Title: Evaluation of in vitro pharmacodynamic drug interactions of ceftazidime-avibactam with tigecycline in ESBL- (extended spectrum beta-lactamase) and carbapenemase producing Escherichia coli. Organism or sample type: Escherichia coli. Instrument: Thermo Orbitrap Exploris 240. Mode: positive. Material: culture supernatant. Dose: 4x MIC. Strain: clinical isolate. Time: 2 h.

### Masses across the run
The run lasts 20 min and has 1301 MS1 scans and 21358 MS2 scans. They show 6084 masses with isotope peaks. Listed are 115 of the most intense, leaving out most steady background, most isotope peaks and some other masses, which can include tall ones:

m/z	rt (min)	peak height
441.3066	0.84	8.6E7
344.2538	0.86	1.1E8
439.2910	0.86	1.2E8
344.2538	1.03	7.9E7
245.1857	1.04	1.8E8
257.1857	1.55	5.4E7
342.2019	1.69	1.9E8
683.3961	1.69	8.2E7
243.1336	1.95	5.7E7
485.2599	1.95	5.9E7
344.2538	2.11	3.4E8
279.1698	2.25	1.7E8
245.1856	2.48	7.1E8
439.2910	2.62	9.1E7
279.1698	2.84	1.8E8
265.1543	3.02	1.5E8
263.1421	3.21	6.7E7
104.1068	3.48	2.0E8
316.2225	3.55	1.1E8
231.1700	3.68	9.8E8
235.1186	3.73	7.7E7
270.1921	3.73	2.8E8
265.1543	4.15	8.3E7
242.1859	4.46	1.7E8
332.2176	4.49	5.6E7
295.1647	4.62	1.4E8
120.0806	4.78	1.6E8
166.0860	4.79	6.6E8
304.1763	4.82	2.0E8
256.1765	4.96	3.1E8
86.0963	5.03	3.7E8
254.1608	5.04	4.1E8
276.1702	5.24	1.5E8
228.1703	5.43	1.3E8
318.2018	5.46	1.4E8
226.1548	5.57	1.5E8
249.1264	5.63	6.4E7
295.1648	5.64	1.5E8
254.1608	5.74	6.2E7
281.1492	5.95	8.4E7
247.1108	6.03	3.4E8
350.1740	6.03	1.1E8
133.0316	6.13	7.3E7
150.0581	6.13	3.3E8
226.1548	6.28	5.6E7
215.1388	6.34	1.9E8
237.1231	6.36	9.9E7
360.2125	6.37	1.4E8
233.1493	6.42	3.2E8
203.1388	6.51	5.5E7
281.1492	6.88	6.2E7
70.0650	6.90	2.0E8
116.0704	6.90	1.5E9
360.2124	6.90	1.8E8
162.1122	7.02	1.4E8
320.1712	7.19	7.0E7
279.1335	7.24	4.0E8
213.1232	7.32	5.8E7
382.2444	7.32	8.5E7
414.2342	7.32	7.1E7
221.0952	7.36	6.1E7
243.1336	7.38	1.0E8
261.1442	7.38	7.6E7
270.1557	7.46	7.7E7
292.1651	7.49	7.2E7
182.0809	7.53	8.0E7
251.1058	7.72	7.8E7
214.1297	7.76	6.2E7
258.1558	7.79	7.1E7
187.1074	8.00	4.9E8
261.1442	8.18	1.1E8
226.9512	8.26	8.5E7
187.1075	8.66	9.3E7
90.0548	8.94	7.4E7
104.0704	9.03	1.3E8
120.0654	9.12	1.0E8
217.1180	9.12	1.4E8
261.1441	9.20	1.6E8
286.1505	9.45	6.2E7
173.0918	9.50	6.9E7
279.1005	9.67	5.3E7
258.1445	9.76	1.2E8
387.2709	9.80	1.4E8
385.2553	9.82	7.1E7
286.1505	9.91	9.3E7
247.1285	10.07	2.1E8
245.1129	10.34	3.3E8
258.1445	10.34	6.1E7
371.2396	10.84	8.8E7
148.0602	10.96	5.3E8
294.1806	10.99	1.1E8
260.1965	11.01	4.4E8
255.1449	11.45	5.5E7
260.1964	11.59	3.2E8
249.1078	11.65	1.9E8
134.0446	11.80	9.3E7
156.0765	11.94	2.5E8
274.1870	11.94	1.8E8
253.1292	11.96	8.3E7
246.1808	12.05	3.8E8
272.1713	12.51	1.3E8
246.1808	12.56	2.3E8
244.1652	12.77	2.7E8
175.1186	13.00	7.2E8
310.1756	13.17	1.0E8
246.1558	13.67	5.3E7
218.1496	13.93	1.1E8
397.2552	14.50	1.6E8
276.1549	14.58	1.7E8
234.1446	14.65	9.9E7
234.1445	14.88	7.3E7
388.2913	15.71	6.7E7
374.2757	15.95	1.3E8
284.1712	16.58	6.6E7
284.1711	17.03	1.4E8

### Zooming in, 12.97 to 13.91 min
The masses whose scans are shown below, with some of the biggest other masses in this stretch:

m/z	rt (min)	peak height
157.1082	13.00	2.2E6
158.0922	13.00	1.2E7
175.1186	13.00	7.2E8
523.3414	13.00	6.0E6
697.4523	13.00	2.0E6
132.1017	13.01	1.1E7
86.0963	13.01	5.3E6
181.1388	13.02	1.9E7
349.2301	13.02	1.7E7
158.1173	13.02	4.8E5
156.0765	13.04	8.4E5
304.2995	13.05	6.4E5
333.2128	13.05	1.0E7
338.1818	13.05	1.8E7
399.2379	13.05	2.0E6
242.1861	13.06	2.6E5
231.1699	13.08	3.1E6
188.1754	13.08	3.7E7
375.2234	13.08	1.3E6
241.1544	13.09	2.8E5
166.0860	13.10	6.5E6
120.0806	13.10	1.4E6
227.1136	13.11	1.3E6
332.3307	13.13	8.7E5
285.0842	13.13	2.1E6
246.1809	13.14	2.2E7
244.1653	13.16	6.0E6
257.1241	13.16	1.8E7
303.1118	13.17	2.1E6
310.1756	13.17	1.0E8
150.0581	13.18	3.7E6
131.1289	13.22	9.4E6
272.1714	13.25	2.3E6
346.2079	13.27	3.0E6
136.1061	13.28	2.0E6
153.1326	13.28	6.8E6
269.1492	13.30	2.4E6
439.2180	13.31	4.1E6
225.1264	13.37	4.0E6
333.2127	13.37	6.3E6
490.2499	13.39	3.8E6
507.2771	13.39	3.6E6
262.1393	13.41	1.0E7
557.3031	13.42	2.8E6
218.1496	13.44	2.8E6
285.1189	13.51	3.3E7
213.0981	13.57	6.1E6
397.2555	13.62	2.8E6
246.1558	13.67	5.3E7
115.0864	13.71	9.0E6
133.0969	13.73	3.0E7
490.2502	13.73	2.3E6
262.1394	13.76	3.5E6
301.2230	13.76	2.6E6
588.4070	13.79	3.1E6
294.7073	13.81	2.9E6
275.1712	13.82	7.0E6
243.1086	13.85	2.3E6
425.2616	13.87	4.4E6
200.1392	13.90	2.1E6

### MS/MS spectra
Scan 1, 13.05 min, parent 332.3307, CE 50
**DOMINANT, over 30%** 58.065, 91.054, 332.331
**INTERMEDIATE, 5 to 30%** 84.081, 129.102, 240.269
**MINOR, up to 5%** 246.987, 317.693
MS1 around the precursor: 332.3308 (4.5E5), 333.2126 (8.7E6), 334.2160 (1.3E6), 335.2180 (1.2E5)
Ion formula C23H42N+; adduct and structure open. Confidence 1.00.

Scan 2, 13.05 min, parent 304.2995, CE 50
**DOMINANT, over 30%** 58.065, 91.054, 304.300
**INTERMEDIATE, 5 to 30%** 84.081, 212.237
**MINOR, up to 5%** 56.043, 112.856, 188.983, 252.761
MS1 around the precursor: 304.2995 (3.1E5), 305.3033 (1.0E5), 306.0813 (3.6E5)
Ion formula C21H38N+; adduct and structure open. Confidence 1.00. Class: Benzene and substituted derivatives.

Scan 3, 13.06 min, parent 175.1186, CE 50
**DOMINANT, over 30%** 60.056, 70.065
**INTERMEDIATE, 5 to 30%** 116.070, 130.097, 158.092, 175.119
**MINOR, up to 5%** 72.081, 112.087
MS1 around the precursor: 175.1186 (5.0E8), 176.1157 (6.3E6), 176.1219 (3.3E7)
[M+H]+, C6H14N4O2, N=C(N)NCCCC(N)C(=O)O, Arginine [level 2]. Class: Organic acids and derivatives / Carboxylic acids and derivatives.

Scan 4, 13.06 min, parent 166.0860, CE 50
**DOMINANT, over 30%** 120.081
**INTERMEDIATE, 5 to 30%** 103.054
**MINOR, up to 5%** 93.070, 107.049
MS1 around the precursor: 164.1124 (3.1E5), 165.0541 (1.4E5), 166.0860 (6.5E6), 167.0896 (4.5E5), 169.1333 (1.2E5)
Assigned product ions: 120.081 C8H10N+, 103.054 C8H7+, 93.070 C7H9+. [M+H]+ of Phenylalanine (C9H11NO2); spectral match. O=C(O)C(N)Cc1ccccc1. Class: Carboxylic acids and derivatives.

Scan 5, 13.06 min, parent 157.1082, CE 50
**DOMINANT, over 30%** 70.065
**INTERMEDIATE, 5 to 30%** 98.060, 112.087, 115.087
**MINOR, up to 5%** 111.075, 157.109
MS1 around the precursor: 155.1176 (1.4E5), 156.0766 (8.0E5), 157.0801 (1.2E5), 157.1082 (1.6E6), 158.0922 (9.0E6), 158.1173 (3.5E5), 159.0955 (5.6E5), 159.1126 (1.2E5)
Fragment formulas: 112.087 C5H10N3+, 70.065 C4H8N+. Ion formula C6H13N4O+; adduct and structure open. Confidence 1.00. Class: Carboxylic acids and derivatives.

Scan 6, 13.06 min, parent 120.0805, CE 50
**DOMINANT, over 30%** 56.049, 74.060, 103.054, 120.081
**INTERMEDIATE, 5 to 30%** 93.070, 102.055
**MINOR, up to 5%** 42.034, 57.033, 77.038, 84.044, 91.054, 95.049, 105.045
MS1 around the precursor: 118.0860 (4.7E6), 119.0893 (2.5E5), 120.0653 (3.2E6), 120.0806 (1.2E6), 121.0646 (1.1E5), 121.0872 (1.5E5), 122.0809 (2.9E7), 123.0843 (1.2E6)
Assigned ions: 103.054 C8H7+, 93.070 C7H9+, 91.054 C7H7+, 56.049 C3H6N+. Ion formula C8H10N+; adduct and structure open. May be an in-source fragment. Confidence 1.00.

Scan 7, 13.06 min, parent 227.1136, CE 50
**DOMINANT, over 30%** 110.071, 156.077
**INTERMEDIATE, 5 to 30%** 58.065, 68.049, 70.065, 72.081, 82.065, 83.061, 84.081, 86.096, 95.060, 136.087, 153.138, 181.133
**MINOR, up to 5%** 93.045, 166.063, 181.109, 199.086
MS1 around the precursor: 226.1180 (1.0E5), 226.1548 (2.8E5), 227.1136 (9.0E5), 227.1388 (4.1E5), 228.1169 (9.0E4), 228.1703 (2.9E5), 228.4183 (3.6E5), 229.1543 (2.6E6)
Fragments: 156.077 C6H10N3O2+, 110.071 C5H8N3+, 82.065 C5H8N+, 70.065 C4H8N+, 68.049 C4H6N+, 58.065 C3H8N+. Ion C9H15N4O3+, likely [M+H]+ of C9H14N4O3; structure open. Confidence 1.00. Class: Carboxylic acids and derivatives.
Possible structures for C9H14N4O3 [M+H]+ (probability): 45% Alanylhistidine, CC(N)C(=O)NC(Cc1cnc[nH]1)C(=O)O; 4% Carnosine, NCCC(=O)NC(Cc1cnc[nH]1)C(=O)O; 51% not listed

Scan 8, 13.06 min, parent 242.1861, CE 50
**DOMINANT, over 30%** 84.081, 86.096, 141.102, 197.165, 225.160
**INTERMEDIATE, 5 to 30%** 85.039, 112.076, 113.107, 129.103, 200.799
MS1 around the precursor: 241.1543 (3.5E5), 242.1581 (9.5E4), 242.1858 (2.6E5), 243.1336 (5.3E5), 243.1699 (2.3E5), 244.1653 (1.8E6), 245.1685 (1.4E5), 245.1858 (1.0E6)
Assigned ions: 225.160 C12H21N2O2+, 86.096 C5H12N+, 84.081 C5H10N+. Ion C12H24N3O2+, likely [M+H]+ of C12H23N3O2; structure open. Confidence 0.73.
Possible structures for C12H23N3O2 [M+H]+ (probability): 23% 3-(4-aminobutyl)-6-(2-methylpropyl)piperazine-2,5-dione, CC(C)CC1NC(=O)C(CCCCN)NC1=O; 4% 3-(4-aminobutyl)-6-[(2S)-butan-2-yl]piperazine-2,5-dione, CCC(C)C1NC(=O)C(CCCCN)NC1=O (in silico); 73% not listed

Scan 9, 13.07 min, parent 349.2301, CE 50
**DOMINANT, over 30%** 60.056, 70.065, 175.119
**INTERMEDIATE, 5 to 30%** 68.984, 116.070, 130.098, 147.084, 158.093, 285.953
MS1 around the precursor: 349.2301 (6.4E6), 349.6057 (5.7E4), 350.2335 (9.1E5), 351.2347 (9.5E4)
Elutes with scan 3, and the two masses fit one molecule, C6H14N4O2, as [M+H]+ there and [2M+H]+ here. The ion is then C12H29N8O4+.

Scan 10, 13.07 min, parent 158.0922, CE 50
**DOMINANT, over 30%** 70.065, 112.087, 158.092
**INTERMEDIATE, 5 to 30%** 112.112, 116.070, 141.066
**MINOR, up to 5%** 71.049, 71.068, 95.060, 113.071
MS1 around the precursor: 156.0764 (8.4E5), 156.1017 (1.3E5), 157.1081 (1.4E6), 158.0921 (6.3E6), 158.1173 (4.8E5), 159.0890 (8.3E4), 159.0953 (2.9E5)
Elutes with scan 3, and together they fit one molecule, C6H14N4O2, as [M+H]+ there and [M+H-NH3]+ here. That would make the ion C6H12N3O2+.

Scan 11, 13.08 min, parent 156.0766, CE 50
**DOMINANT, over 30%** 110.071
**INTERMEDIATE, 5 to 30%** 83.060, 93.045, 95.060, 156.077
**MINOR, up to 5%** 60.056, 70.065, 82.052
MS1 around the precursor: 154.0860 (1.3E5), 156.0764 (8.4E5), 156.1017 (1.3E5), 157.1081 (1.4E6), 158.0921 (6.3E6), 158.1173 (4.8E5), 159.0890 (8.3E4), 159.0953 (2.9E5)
Putatively histidine (C6H9N3O2, [M+H]+): O=C(O)C(N)Cc1cnc[nH]1. Compound class: Organic acids and derivatives / Carboxylic acids and derivatives.

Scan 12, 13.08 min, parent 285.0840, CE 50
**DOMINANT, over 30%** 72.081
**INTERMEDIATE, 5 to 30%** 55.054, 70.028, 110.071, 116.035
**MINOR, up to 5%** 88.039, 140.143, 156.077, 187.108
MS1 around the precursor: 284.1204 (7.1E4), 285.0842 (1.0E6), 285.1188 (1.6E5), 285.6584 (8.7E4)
Ion C8H18N2O7P+, likely [M+H]+ of C8H17N2O7P; structure open. Confidence 0.97. Class: Carboxylic acids and derivatives.
Possible structures for C8H17N2O7P [M+H]+ (probability): 22% CC(C)C(N)C(=O)NC(COP(=O)(O)O)C(=O)O (in silico); 78% not listed

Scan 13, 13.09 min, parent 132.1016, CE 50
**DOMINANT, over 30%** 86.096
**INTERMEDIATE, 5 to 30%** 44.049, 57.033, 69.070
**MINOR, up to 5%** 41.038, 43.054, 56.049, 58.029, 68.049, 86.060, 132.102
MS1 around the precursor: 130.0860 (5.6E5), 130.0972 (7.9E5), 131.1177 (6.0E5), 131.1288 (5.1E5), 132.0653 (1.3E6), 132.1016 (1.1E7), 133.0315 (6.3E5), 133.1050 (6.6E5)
Losses: CH2O2 (formic acid (or H2O + CO)) to 86.096, C4H8O2 (C4H8O2) to 44.049. Marker ions: 86.096 leucine/isoleucine immonium. C6H13NO2, [M+H]+: Leucine or an isomer (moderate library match). CC(C)CC(N)C(=O)O Alternative with the same formula: Norleucine (CCCCC(N)C(=O)O). Class: Organic acids and derivatives > Carboxylic acids and derivatives.

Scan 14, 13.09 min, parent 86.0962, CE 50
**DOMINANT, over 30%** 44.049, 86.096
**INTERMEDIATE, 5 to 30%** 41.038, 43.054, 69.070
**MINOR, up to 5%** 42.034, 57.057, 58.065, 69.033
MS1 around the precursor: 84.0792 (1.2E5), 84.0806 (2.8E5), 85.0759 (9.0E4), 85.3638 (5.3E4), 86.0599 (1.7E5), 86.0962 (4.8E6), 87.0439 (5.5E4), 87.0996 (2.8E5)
Ion formula C5H12N+; adduct and structure open. May be an in-source fragment. Confidence 1.00.

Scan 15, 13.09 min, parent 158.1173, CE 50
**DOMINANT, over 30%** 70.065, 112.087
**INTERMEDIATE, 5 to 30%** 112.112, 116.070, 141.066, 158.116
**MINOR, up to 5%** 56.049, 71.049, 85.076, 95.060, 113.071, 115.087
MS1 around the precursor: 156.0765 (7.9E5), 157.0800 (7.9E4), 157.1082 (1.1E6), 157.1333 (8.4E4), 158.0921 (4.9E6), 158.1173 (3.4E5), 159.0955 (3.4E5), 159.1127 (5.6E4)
Ion C8H16NO2+, likely [M+H]+ of C8H15NO2; structure open. Confidence 0.96.

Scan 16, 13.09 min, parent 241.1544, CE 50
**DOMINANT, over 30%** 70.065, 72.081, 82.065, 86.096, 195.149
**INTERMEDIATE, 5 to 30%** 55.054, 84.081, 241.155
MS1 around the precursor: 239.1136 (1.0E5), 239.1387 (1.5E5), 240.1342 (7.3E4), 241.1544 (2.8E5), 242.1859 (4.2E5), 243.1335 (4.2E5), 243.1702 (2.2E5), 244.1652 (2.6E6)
Assigned ions: 86.096 C5H12N+, 82.065 C5H8N+, 72.081 C4H10N+, 70.065 C4H8N+. Ion formula C12H21N2O3+; adduct and structure open. Confidence 1.00. Class: Carboxylic acids and derivatives.

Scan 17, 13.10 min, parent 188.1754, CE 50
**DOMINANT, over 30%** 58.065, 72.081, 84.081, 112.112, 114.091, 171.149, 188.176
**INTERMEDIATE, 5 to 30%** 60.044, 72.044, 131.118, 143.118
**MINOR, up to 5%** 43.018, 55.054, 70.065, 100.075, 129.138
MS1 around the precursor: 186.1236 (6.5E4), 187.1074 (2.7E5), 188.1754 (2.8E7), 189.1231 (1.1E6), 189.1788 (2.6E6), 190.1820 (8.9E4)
The precursor loses H3N (ammonia) to 171.149. [M+H]+, C9H21N3O, CC(O)=NCCCCNCCCN, N8-Acetylspermidine [level 2]

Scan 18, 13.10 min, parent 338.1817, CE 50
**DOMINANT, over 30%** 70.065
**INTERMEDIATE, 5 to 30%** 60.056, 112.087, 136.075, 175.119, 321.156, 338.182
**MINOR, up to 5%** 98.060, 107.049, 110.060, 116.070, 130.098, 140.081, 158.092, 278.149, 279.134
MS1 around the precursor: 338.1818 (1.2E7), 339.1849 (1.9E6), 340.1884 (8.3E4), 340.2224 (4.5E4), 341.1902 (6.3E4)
Ion formula C15H24N5O4+; adduct and structure open. Confidence 1.00. Class: Carboxylic acids and derivatives.

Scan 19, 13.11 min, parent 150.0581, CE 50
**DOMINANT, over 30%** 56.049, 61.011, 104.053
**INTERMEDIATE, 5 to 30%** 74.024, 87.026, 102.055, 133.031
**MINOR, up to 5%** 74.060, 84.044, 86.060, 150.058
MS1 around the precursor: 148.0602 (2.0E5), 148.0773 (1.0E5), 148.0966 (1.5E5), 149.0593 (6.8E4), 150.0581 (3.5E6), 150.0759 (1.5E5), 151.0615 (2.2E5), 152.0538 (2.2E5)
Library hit: Methionine; C5H11NO2S; [M+H]+; CSCCC(N)C(=O)O. (Carboxylic acids and derivatives)

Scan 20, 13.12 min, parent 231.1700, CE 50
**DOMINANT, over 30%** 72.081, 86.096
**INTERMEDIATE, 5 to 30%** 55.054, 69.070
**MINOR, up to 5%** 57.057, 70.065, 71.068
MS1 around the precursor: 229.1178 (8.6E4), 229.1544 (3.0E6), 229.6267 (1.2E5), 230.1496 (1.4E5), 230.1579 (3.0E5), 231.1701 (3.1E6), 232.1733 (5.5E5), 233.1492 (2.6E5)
Diagnostic: 86.096 leucine/isoleucine immonium, 72.081 valine immonium. C11H22N2O3, seen as [M+H]+. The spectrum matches ValylIsoleucine, CCC(C)C(NC(=O)C(N)C(C)C)C(=O)O (MSI level 2). Stereochemistry is not determined. (Organic acids and derivatives / Carboxylic acids and derivatives)

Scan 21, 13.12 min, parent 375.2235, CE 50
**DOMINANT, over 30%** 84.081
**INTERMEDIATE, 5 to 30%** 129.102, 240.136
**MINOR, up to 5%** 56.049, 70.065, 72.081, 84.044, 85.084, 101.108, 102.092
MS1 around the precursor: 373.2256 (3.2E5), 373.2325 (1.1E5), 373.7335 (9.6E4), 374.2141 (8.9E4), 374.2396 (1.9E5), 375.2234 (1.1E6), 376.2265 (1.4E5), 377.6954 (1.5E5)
Ion C16H31N4O6+, likely [M+H]+ of C16H30N4O6; structure open. Confidence 1.00.
Possible structures for C16H30N4O6 [M+H]+ (probability): 49% Lys-Glu-Val, CC(C)C(NC(=O)C(CCC(=O)O)NC(=O)C(N)CCCCN)C(=O)O; 4% Glu-Lys-Val, CC(C)C(NC(=O)C(CCCCN)NC(=O)C(N)CCC(=O)O)C(=O)O; 47% not listed

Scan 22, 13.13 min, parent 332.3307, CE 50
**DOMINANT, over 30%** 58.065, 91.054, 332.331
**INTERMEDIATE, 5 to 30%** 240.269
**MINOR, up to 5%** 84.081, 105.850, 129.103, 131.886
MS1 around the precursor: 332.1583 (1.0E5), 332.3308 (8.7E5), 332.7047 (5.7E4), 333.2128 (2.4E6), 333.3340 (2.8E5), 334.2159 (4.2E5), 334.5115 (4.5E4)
Fragment formulas: 240.269 C16H34N+, 91.054 C7H7+, 84.081 C5H10N+, 58.065 C3H8N+. Ion formula C23H42N+; adduct and structure open. Confidence 1.00.

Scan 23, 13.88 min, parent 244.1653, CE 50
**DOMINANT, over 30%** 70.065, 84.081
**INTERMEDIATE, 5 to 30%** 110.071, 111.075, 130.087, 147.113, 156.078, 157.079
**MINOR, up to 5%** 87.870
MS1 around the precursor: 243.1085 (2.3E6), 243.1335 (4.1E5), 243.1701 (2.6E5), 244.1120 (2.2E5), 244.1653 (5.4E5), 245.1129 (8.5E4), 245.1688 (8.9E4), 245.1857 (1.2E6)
Ion C11H22N3O3+, likely [M+H]+ of C11H21N3O3; structure open. Confidence 0.96. Class: Carboxylic acids and derivatives.
Possible structures for C11H21N3O3 [M+H]+ (probability): 16% Lysylproline, NCCCCC(N)C(=O)N1CCCC1C(=O)O; 14% prolyllysine, NCCCCC(NC(=O)C1CCCN1)C(=O)O; 70% not listed

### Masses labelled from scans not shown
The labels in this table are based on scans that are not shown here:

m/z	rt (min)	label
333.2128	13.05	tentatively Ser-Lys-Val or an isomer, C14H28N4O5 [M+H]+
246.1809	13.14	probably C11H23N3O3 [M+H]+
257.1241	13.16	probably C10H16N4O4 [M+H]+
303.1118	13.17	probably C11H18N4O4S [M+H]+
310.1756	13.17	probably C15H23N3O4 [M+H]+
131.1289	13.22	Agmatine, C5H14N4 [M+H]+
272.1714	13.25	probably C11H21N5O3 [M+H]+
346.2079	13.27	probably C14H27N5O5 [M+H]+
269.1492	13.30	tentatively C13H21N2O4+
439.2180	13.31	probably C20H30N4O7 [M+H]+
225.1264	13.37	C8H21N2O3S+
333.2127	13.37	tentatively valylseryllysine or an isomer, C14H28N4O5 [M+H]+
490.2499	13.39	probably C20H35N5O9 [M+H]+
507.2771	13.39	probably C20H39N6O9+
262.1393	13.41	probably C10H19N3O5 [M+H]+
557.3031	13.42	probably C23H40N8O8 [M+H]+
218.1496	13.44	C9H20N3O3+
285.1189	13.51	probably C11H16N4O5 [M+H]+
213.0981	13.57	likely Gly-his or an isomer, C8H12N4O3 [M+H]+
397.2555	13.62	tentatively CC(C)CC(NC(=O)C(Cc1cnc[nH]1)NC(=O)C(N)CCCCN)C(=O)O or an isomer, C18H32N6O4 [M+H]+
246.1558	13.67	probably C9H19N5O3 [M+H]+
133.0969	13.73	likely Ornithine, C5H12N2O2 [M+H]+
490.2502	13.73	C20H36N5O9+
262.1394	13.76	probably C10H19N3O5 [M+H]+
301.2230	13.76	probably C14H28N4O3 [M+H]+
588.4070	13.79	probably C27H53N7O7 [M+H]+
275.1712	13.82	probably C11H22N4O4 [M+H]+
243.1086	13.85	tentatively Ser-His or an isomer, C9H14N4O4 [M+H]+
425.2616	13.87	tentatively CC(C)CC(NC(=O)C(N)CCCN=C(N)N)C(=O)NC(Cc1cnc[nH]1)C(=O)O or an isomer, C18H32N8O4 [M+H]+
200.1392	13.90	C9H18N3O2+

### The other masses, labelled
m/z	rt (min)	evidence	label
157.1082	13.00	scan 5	C6H13N4O+
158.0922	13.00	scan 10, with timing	probably [M+H-NH3]+ of the molecule that gives 175.1186 (putatively Arginine)
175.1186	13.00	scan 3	putatively Arginine, C6H14N4O2 [M+H]+
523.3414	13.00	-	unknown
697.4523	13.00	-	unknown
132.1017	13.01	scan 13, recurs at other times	tentatively Leucine or an isomer, C6H13NO2 [M+H]+ (perhaps background, or a peak's tail)
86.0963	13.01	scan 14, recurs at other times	C5H12N+ (perhaps background, or a peak's tail)
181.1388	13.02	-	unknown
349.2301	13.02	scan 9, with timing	probably [2M+H]+ of the molecule that gives 175.1186 (putatively Arginine)
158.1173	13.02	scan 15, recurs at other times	probably C8H15NO2 [M+H]+ (perhaps background, or a peak's tail)
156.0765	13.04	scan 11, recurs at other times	putatively histidine, C6H9N3O2 [M+H]+ (perhaps background, or a peak's tail)
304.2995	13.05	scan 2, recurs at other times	C21H38N+ (perhaps background, or a peak's tail)
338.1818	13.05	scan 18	C15H24N5O4+
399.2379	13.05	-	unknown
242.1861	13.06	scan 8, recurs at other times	probably C12H23N3O2 [M+H]+ (perhaps background, or a peak's tail)
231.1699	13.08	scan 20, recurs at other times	putatively ValylIsoleucine or an isomer, C11H22N2O3 [M+H]+ (perhaps background, or a peak's tail)
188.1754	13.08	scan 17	putatively N8-Acetylspermidine, C9H21N3O [M+H]+
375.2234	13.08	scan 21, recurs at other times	probably C16H30N4O6 [M+H]+ (perhaps background, or a peak's tail)
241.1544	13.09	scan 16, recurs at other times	C12H21N2O3+ (perhaps background, or a peak's tail)
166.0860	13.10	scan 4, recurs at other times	putatively Phenylalanine, C9H11NO2 [M+H]+ (perhaps background, or a peak's tail)
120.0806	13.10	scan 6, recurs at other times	C8H10N+ (perhaps background, or a peak's tail)
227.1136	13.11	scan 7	probably C9H14N4O3 [M+H]+
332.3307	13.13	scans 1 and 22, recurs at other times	C23H42N+ (perhaps background, or a peak's tail)
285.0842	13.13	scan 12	probably C8H17N2O7P [M+H]+
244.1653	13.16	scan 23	probably C11H21N3O3 [M+H]+
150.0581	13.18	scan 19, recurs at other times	putatively Methionine, C5H11NO2S [M+H]+ (perhaps background, or a peak's tail)
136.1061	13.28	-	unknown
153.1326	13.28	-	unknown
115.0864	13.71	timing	probably [M+H-H2O]+ of the molecule that gives 133.0969 (likely Ornithine)
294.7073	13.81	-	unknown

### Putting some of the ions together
- At 13.00 min, 3 masses probably come from one molecule, putatively Arginine (C6H14N4O2): 175.1186 [M+H]+, 349.2301 [2M+H]+ and 158.0922 [M+H-NH3]+.
- At 13.73 min, 2 masses probably come from one molecule, likely Ornithine (C5H12N2O2): 133.0969 [M+H]+ and 115.0864 [M+H-H2O]+.